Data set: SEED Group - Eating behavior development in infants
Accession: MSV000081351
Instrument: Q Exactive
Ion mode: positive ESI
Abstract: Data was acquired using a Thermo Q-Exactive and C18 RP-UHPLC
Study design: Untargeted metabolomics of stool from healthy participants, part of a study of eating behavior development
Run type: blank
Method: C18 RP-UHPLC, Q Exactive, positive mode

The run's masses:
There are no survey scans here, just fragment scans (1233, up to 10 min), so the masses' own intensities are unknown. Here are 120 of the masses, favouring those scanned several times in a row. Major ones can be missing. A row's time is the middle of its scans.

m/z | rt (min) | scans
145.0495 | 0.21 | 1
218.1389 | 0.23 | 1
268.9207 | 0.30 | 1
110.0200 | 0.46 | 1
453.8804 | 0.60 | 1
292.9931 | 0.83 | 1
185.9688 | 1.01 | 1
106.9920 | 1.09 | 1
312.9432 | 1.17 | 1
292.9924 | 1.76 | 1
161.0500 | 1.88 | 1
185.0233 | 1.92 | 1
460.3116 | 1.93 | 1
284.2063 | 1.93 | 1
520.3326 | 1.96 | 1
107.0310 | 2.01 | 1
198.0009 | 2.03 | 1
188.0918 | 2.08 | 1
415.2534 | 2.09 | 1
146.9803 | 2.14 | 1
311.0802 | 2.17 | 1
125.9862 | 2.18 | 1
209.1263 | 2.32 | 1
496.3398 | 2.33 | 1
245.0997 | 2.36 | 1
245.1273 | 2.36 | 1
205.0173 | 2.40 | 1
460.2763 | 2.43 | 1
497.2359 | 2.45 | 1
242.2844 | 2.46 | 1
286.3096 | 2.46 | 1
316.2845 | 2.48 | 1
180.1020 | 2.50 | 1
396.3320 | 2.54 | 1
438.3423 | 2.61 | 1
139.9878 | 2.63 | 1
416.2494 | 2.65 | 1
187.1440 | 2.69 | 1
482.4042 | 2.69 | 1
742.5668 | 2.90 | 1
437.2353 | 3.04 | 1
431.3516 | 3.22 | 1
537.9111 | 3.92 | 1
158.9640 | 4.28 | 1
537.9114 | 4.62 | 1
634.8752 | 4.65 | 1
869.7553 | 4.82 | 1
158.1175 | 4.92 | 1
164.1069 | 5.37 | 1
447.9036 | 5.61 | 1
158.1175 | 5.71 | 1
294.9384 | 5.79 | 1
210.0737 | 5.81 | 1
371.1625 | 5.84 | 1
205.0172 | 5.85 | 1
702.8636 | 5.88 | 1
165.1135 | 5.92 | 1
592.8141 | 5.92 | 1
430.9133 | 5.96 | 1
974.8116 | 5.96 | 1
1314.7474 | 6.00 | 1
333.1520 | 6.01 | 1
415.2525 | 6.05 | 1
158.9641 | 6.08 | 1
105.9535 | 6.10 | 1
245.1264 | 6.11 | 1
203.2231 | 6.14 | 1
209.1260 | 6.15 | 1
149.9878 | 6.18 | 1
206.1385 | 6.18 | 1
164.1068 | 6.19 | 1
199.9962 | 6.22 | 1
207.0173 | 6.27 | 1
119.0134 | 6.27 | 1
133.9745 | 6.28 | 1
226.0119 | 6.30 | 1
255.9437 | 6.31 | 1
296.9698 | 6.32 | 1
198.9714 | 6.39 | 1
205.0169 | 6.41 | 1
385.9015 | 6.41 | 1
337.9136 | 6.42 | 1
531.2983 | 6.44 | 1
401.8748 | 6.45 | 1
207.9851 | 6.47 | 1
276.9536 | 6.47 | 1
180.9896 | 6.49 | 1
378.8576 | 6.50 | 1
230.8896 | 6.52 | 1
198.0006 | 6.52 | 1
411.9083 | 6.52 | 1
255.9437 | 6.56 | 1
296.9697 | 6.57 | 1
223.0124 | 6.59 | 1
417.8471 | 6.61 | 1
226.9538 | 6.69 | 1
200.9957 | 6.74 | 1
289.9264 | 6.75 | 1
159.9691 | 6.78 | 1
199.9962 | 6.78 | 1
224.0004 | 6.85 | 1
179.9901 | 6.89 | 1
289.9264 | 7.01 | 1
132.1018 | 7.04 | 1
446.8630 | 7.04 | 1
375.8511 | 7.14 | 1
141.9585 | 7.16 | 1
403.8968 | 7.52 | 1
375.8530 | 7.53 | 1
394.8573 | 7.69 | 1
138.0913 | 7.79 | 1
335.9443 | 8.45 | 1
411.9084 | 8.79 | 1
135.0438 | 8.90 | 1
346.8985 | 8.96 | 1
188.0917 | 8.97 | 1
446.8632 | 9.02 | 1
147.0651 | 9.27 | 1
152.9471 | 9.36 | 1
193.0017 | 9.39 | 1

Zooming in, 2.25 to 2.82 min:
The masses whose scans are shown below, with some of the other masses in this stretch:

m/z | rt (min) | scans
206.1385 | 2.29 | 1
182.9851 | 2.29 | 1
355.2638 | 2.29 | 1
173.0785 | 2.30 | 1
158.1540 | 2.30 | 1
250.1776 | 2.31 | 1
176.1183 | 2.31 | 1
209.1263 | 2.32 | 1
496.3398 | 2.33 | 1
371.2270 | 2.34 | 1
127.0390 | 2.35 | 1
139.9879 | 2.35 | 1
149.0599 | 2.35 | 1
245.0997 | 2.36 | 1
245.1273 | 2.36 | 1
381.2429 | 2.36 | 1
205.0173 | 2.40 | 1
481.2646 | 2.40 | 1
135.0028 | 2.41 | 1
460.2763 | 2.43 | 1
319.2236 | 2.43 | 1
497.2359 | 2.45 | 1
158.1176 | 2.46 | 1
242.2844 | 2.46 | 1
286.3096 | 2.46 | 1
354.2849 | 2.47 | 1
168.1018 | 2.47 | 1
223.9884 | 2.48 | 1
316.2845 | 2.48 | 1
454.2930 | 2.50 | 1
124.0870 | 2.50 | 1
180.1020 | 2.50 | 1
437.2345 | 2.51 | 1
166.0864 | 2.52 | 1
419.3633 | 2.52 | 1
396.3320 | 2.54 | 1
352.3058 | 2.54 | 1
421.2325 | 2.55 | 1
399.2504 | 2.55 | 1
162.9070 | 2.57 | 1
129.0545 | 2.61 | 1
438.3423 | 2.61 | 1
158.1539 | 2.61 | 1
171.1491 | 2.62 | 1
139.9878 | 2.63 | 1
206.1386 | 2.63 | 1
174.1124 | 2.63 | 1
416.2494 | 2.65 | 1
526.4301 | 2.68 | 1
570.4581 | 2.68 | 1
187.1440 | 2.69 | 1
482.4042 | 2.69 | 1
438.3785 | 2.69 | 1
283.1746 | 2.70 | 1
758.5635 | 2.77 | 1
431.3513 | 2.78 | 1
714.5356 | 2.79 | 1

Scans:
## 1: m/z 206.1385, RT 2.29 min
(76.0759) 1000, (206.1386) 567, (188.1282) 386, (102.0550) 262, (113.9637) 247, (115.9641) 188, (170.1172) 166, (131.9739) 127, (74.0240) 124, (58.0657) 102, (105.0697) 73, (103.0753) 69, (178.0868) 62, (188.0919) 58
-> C9H19NO4, [M+H]+: Dexpanthenol or an isomer (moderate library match). CC(C)(CO)C(O)C(=O)NCCCO.
Peak assignments:
  206.1386: precursor
  188.1282: C9H18NO3+ loss of H2O
  170.1172: C9H16NO2+ loss of 2 H2O
  103.0753: C5H11O2+ loss of C4H9NO2
  102.0550: C4H8NO2+ loss of C5H12O2
  76.0759: C3H10NO+ loss of C6H10O3
  74.0240: C2H4NO2+ loss of C7H16O2
  58.0657: C3H8N+ loss of C6H12O4

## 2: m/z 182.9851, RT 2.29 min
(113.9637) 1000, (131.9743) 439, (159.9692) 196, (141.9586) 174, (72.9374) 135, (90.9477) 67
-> Likely inorganic or metal-containing ion. (p = 0.80)

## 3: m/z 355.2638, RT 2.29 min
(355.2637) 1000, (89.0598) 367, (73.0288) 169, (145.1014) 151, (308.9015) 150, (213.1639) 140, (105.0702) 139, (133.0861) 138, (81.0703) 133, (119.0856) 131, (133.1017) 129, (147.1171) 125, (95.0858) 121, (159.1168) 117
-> Low-mass fragments fit 159.1168 C12H15+, 147.1171 C11H15+, 145.1014 C11H13+, 133.1017 C10H13+, 133.0861 C6H13O3+, 119.0856 C9H11+, 105.0702 C8H9+, 95.0858 C7H11+, 89.0598 C4H9O2+, 81.0703 C6H9+, 73.0288 C3H5O2+.

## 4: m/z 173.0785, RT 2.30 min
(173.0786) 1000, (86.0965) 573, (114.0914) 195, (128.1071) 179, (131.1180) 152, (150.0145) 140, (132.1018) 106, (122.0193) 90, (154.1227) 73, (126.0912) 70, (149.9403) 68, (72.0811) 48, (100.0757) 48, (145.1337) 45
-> No confident match or formula.

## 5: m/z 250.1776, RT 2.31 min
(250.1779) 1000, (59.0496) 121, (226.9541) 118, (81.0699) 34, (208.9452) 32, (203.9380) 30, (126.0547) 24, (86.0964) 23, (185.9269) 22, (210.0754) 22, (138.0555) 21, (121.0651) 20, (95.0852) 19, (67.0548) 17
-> The ion is C13H25NNaO2+. This ion alone may not settle the call.

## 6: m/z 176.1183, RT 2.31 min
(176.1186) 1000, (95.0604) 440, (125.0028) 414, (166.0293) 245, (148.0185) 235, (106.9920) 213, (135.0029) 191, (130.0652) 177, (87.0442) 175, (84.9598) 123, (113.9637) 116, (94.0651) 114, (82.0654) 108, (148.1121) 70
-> Ion formula probably C10H14N3+.

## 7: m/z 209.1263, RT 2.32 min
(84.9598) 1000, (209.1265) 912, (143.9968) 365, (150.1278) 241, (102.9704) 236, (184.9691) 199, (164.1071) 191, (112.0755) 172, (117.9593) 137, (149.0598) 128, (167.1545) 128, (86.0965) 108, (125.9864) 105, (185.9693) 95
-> The ion is C9H18N2NaO2+. This ion alone may not settle the call. Much of the strong signal is not assigned to this ion.

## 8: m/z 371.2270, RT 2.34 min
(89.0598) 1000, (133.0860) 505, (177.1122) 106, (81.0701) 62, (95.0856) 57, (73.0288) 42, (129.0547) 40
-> [M+H]+ of C16H34O9, probably Octaethylene glycol, OCCOCCOCCOCCOCCOCCOCCOCCO. (p = 0.89).
Peak assignments:
  177.1122: C8H17O4+ (piece *CCOCCOCCOCCO)
  133.0860: C6H13O3+ (piece *CCOCCOCCO)
  129.0547: C6H9O3+
  95.0856: C7H11+
  89.0598: C4H9O2+ (piece *CCOCCO)
  81.0701: C6H9+
  73.0288: C3H5O2+
Candidates for C16H34O9 [M+H]+, with the chance of each:
  Octaethylene glycol, OCCOCCOCCOCCOCCOCCOCCOCCO 89%
  something else 11%

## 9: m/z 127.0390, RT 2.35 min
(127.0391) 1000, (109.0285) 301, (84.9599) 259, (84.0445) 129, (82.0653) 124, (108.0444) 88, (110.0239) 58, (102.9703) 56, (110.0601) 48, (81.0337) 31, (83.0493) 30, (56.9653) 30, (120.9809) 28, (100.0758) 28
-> The ion is C6H7O3+.

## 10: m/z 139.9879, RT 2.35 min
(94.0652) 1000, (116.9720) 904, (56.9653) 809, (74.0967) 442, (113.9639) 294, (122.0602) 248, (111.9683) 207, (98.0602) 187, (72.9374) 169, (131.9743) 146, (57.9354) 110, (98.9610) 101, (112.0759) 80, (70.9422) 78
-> Likely inorganic or metal-containing ion. This scan alone may not settle the call. (p = 0.78)

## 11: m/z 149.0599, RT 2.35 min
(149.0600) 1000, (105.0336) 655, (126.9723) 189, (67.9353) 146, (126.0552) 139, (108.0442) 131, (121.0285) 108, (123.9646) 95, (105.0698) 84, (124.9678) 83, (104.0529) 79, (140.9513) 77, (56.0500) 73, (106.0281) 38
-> Ion formula probably C9H9O2+.

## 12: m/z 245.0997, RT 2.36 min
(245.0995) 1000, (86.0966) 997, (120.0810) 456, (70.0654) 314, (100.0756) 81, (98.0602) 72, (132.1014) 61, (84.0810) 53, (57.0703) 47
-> Ion formula probably C14H14NO3+. The selected precursor is its M+1 isotope peak.

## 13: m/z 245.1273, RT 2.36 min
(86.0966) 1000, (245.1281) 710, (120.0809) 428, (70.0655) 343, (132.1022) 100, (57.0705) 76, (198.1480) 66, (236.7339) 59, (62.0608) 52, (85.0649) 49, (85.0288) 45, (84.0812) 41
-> Ion formula probably C14H17N2O2+. This scan alone may not settle the call. (p = 0.78).
Peak assignments:
  245.1281: precursor
  120.0809: C8H10N+ loss of C6H7NO2
  86.0966: C5H12N+ loss of C9H5NO2
  85.0649: C5H9O+ loss of C9H8N2O
  85.0288: C4H5O2+ loss of C10H12N2
  84.0812: C5H10N+ loss of C9H7NO2
  70.0655: C4H8N+ loss of C10H9NO2
  62.0608: C2H8NO+ loss of C12H9NO
  57.0705: C4H9+ loss of C10H8N2O2
Candidates for C14H16N2O2 [M+H]+, with the chance of each:
  CCC1NC(C(=O)O)Cc2c1[nH]c1ccccc21 18%
  CC1(C)NC(C(=O)O)Cc2c1[nH]c1ccccc21 10%
  something else 72%

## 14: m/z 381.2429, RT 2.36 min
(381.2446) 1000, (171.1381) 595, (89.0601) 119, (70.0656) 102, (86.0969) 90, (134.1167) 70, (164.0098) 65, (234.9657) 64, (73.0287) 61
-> Low-mass fragments fit 89.0601 C4H9O2+, 86.0969 C5H12N+, 73.0287 C3H5O2+, 70.0656 C4H8N+.

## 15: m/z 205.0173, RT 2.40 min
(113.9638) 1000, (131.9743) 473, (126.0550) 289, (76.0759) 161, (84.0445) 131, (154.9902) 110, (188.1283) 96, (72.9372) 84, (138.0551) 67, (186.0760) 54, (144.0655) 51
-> Likely inorganic or metal-containing ion. This scan alone may not settle the call. (p = 0.78)

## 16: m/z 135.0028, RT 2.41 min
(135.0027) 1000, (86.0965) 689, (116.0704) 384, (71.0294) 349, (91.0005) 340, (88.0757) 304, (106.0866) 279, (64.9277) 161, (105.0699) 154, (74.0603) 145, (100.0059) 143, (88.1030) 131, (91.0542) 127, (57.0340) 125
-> Unknown.

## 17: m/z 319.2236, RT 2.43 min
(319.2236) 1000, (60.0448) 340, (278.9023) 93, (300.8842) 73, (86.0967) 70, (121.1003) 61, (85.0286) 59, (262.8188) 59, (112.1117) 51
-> Low-mass fragments fit 112.1117 C7H14N+, 86.0967 C5H12N+, 85.0286 C4H5O2+, 60.0448 C2H6NO+.

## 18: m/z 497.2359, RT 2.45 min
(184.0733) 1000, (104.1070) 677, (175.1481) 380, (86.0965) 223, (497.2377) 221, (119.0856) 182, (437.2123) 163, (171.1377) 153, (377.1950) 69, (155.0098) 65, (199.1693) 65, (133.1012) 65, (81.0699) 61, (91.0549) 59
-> Low-mass fragments fit 133.1012 C10H13+, 119.0856 C9H11+, 104.1070 C5H14NO+, 91.0549 C7H7+, 86.0965 C5H12N+, 81.0699 C6H9+.

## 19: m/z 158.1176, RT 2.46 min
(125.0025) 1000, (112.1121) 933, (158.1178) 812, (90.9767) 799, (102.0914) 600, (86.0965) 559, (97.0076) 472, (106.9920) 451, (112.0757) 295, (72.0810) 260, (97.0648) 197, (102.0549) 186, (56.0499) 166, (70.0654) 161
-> C8H16NO2+; most likely C8H15NO2 as [M+H]+. No structure assigned. (p = 0.87).
Peak assignments:
  158.1178: precursor
  112.1121: C7H14N+ loss of CH2O2
  112.0757: C6H10NO+ loss of C2H6O
  102.0914: C5H12NO+ loss of C3H4O
  102.0549: C4H8NO2+ loss of C4H8
  97.0648: C6H9O+ loss of C2H7NO
  86.0965: C5H12N+ loss of C3H4O2
  72.0810: C4H10N+ loss of C4H6O2
  70.0654: C4H8N+ loss of C4H8O2
  56.0499: C3H6N+ loss of C5H10O2

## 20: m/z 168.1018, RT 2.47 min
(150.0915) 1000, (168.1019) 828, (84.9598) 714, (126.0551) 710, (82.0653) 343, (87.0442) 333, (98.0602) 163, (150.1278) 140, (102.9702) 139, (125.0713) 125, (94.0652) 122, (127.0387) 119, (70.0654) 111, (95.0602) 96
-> The ion is C9H14NO2+. This scan alone may not settle the call. (p = 0.97).
Peak assignments:
  168.1019: precursor
  150.0915: C9H12NO+ loss of H2O
  126.0551: C6H8NO2+ loss of C3H6
  98.0602: C5H8NO+ loss of C4H6O
  94.0652: C6H8N+ loss of C3H6O2
  87.0442: C4H7O2+ loss of C5H7N
  82.0653: C5H8N+ loss of C4H6O2
  70.0654: C4H8N+ loss of C5H6O2

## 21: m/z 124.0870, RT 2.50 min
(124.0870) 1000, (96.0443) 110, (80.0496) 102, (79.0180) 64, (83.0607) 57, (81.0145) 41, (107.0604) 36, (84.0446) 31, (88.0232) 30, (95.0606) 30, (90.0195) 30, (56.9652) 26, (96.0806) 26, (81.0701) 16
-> The ion is C6H10N3+. This scan alone may not settle the call.

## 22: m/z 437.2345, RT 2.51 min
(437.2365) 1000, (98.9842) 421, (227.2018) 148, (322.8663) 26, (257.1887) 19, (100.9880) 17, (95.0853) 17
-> [M+Na]+ of C18H38O10, probably Nonaethylene glycol, OCCOCCOCCOCCOCCOCCOCCOCCOCCO. This ion alone may not settle the call. (p = 0.81).
Peak assignments:
  437.2365: precursor
  227.2018: C14H27O2+
  95.0853: C7H11+

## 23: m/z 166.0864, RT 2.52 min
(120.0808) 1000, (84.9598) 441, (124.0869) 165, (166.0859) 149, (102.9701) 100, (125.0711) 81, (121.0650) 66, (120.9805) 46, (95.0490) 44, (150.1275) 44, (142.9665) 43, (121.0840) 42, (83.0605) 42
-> [M+H]+ of C9H11NO2; probably Phenylalanine, NC(Cc1ccccc1)C(=O)O or a near isomer. (p = 0.73).
Peak assignments:
  166.0859: precursor
  121.0650: C8H9O+ loss of CH3NO
  120.0808: C8H10N+ loss of CH2O2
  95.0490: C6H7O+ loss of C3H5NO
Candidates for C9H11NO2 [M+H]+, with the chance of each:
  Phenylalanine, NC(Cc1ccccc1)C(=O)O 43%
  something else 57%

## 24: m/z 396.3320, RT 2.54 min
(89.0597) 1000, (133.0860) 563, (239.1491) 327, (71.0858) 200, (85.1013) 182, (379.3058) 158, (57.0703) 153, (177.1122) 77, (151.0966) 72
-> [M+NH4]+ of C20H42O6; a weak lead is 2-[2-[2-[2-(2-decoxyethoxy)ethoxy]ethoxy]ethoxy]ethanol, CCCCCCCCCCOCCOCCOCCOCCOCCO or something close to it. (p = 0.52).
Peak assignments:
  379.3058: C20H43O6+ loss of NH3
  239.1491: C10H23O6+ loss of C10H23N
  177.1122: C8H17O4+
  151.0966: C6H15O4+
  133.0860: C6H13O3+
  89.0597: C4H9O2+
  85.1013: C6H13+
  71.0858: C5H11+
  57.0703: C4H9+

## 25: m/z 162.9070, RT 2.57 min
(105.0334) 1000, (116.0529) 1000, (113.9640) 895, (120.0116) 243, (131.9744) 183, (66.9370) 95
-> Likely inorganic or metal-containing ion. This scan alone may not settle the call. (p = 0.75)

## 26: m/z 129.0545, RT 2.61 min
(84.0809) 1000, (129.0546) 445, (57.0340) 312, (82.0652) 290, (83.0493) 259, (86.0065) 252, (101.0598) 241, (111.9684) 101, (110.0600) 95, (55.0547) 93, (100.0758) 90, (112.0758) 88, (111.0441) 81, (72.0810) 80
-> Precursor loses CO to 101.0598, CH2O2 to 83.0493. Low-mass fragments fit 101.0598 C5H9O2+, 83.0493 C5H7O+, 57.0340 C3H5O+, 55.0547 C4H7+.

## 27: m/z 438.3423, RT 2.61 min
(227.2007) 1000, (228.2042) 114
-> [M+NH4]+ of C22H44O7; probably CCCCCCCCCCCC(=O)OCCOCCOCCOCCOCCO or a near isomer. (p = 0.74).
Peak assignments:
  227.2007: C14H27O2+

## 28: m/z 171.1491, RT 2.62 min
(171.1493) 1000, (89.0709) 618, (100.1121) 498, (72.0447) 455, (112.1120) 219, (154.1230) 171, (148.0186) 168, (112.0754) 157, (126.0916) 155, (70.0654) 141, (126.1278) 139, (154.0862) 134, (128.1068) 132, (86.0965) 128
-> C9H19N2O+; most likely C9H18N2O as [M+H]+. No structure assigned. (p = 0.84).
Peak assignments:
  171.1493: precursor
  154.1230: C9H16NO+ loss of NH3
  128.1068: C7H14NO+ loss of C2H5N
  126.1278: C8H16N+ loss of CH3NO
  126.0916: C7H12NO+ loss of C2H7N
  112.1120: C7H14N+ loss of C2H5NO
  112.0754: C6H10NO+ loss of C3H9N
  100.1121: C6H14N+ loss of C3H5NO
  89.0709: C3H9N2O+ loss of C6H10
  86.0965: C5H12N+ loss of C4H7NO
  72.0447: C3H6NO+ loss of C6H13N
  70.0654: C4H8N+ loss of C5H11NO

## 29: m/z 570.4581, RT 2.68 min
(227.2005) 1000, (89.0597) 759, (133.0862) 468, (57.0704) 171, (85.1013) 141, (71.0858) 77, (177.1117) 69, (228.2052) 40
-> [M+NH4]+ of C29H60O9; a weak lead is CCCCCCCCCCCCCOCCOCCOCCOCCOCCOCCOCCOCCO or something close to it. (p = 0.52).
Peak assignments:
  227.2005: C14H27O2+
  177.1117: C8H17O4+
  133.0862: C6H13O3+
  89.0597: C4H9O2+
  85.1013: C6H13+
  71.0858: C5H11+
  57.0704: C4H9+
Candidates for C29H60O9 [M+NH4]+, with the chance of each:
  CCCCCCCCCCCCCOCCOCCOCCOCCOCCOCCOCCOCCO 42%
  CC(C)CCCCCCCCCCOCCOCCOCCOCCOCCOCCOCCOCCO 5%
  CCCCCCCCCCCC(C)OCCOCCOCCOCCOCCOCCOCCOCCO 4%
  something else 49%

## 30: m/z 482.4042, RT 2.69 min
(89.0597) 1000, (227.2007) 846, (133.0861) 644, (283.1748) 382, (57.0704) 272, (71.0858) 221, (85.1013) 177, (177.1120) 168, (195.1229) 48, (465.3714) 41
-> C25H56NO7+; most likely C25H52O7 as [M+NH4]+. No structure assigned. This scan alone may not settle the call. (p = 0.89).
Peak assignments:
  283.1748: C12H27O7+ loss of C13H29N
  227.2007: C14H27O2+
  195.1229: C8H19O5+
  85.1013: C6H13+
  71.0858: C5H11+
  57.0704: C4H9+
Candidates for C25H52O7 [M+NH4]+, with the chance of each:
  CCCCCCCCCCCCCOCCOCCOCCOCCOCCOCCO 38%
  CC(C)CCCCCCCCCCOCCOCCOCCOCCOCCOCCO 3%
  something else 59%

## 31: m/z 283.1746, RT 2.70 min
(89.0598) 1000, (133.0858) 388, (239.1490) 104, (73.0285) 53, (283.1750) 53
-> [M+H]+ of C12H26O7; probably Hexaethylene glycol, OCCOCCOCCOCCOCCOCCO or a near isomer. (p = 0.85).
Peak assignments:
  283.1750: precursor
  239.1490: C10H23O6+ loss of C2H4O
  133.0858: C6H13O3+ loss of C6H14O4
  89.0598: C4H9O2+ loss of C8H18O5
  73.0285: C3H5O2+
Candidates for C12H26O7 [M+H]+, with the chance of each:
  Hexaethylene glycol, OCCOCCOCCOCCOCCOCCO 43%
  something else 57%

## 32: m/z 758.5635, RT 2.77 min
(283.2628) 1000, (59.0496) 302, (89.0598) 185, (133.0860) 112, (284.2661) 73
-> [M+NH4]+ of C38H76O13; a weak lead is CCCCCCCCCCCCCCCC(=O)OCCOCCOCCOCCOCCOCCOCCOCCOCCOCCOCCO or something close to it. (p = 0.51).
Peak assignments:
  283.2628: C18H35O2+
  133.0860: C6H13O3+
  89.0598: C4H9O2+
  59.0496: C3H7O+

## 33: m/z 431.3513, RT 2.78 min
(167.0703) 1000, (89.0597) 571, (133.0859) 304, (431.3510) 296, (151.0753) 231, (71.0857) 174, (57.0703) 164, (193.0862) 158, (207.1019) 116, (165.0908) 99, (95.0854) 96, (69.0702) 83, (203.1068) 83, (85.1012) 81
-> Ion formula probably C28H47O3+. (p = 0.73).
Peak assignments:
  431.3510: precursor
  207.1019: C12H15O3+
  203.1068: C13H15O2+
  193.0862: C11H13O3+
  167.0703: C9H11O3+
  165.0908: C10H13O2+
  151.0753: C9H11O2+
  95.0854: C7H11+
  85.1012: C6H13+
  71.0857: C5H11+
  69.0702: C5H9+
  57.0703: C4H9+
Candidates for C28H46O3 [M+H]+, with the chance of each:
  CC(=CCC1=C(O)C(C)=C(C)C(=O)C1=O)CCCC(C)CCCC(C)CCCC(C)C 14%
  CC1=C(C)C2=C(CCC(C)(CCCC(C)CCCC(C)CCCC(C)C)O2)C(=O)C1=O 10%
  COC1=C(CC=C(C)CCCC(C)CCCC(C)CCCC(C)C)C(=O)C(C)=CC1=O 6%
  something else 70%

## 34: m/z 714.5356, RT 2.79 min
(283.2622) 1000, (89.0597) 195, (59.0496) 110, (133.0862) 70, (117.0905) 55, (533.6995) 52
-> [M+NH4]+ of C36H72O12; a weak lead is CCCCCCCCCCCCCCCC(=O)OCCOCCOCCOCCOCCOCCOCCOCCOCCOCCO or something close to it. (p = 0.60).
Peak assignments:
  283.2622: C18H35O2+
  133.0862: C6H13O3+
  117.0905: C6H13O2+
  89.0597: C4H9O2+
  59.0496: C3H7O+

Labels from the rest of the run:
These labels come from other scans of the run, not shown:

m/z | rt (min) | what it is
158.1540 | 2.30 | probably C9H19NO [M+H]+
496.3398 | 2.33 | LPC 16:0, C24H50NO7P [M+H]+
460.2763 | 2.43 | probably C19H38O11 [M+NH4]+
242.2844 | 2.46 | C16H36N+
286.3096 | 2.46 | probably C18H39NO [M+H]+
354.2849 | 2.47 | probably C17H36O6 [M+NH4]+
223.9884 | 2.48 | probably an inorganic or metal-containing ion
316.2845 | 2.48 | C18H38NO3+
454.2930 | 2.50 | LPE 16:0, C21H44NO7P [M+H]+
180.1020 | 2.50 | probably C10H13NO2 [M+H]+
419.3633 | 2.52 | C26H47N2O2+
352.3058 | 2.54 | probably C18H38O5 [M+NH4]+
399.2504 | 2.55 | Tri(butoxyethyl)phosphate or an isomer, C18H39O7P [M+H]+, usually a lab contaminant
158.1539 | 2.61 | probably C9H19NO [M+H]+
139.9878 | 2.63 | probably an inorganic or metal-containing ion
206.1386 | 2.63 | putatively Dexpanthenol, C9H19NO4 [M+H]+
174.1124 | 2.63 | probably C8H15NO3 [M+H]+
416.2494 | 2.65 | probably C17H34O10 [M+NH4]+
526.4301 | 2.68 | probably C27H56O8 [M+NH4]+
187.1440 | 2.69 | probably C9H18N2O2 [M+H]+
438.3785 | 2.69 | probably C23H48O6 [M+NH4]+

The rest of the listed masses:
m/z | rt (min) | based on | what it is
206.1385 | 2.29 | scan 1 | tentatively Dexpanthenol or an isomer, C9H19NO4 [M+H]+
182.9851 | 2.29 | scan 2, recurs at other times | probably an inorganic or metal-containing ion (perhaps background, or a peak's tail)
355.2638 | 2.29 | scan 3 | not assigned
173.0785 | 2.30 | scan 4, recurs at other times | not assigned (perhaps background, or a peak's tail)
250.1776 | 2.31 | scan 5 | probably C13H25NNaO2+
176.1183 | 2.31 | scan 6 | tentatively C10H14N3+
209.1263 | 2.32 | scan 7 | probably C9H18N2NaO2+ (the spectrum may be mixed)
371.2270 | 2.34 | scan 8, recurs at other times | likely Octaethylene glycol, C16H34O9 [M+H]+, usually a lab contaminant (perhaps background, or a peak's tail)
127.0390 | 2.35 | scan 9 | probably C6H7O3+
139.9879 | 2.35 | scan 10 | probably an inorganic or metal-containing ion
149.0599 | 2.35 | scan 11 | tentatively C9H9O2+
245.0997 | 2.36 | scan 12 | perhaps an isotope peak of C14H14NO3+
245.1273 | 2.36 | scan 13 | tentatively C14H17N2O2+
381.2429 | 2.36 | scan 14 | not assigned
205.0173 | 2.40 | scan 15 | probably an inorganic or metal-containing ion
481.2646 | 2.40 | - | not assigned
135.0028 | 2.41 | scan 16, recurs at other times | not assigned (perhaps background, or a peak's tail)
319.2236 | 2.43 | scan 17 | not assigned
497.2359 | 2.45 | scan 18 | not assigned
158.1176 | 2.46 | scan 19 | probably C8H15NO2 [M+H]+
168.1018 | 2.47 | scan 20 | probably C9H14NO2+
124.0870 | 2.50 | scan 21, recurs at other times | probably C6H10N3+ (perhaps background, or a peak's tail)
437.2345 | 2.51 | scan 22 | likely Nonaethylene glycol, C18H38O10 [M+Na]+, usually a lab contaminant
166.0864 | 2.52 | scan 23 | likely Phenylalanine or an isomer, C9H11NO2 [M+H]+
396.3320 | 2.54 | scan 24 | tentatively 2-[2-[2-[2-(2-decoxyethoxy)ethoxy]ethoxy]ethoxy]ethanol or an isomer, C20H42O6 [M+NH4]+, usually a lab contaminant
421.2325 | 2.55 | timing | probably [M+Na]+ of the molecule that gives 399.2504 (Tri(butoxyethyl)phosphate or an isomer), usually a lab contaminant
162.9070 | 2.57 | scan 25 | probably an inorganic or metal-containing ion
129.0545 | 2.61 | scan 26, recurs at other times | not assigned (perhaps background, or a peak's tail)
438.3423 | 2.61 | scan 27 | likely CCCCCCCCCCCC(=O)OCCOCCOCCOCCOCCO or an isomer, C22H44O7 [M+NH4]+, usually a lab contaminant
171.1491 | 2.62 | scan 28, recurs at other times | probably C9H18N2O [M+H]+ (perhaps background, or a peak's tail)
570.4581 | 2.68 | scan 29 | tentatively CCCCCCCCCCCCCOCCOCCOCCOCCOCCOCCOCCOCCO or an isomer, C29H60O9 [M+NH4]+, usually a lab contaminant
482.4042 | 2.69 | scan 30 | probably C25H52O7 [M+NH4]+
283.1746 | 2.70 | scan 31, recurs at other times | likely Hexaethylene glycol or an isomer, C12H26O7 [M+H]+, usually a lab contaminant (perhaps background, or a peak's tail)
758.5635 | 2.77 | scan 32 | tentatively CCCCCCCCCCCCCCCC(=O)OCCOCCOCCOCCOCCOCCOCCOCCOCCOCCOCCO or an isomer, C38H76O13 [M+NH4]+, usually a lab contaminant
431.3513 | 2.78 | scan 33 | tentatively C28H47O3+
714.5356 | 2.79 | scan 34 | tentatively CCCCCCCCCCCCCCCC(=O)OCCOCCOCCOCCOCCOCCOCCOCCOCCOCCO or an isomer, C36H72O12 [M+NH4]+, usually a lab contaminant

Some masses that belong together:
- At 2.55 min, 2 masses probably come from one molecule, Tri(butoxyethyl)phosphate or an isomer (C18H39O7P), usually a lab contaminant: 399.2504 [M+H]+ and 421.2325 [M+Na]+.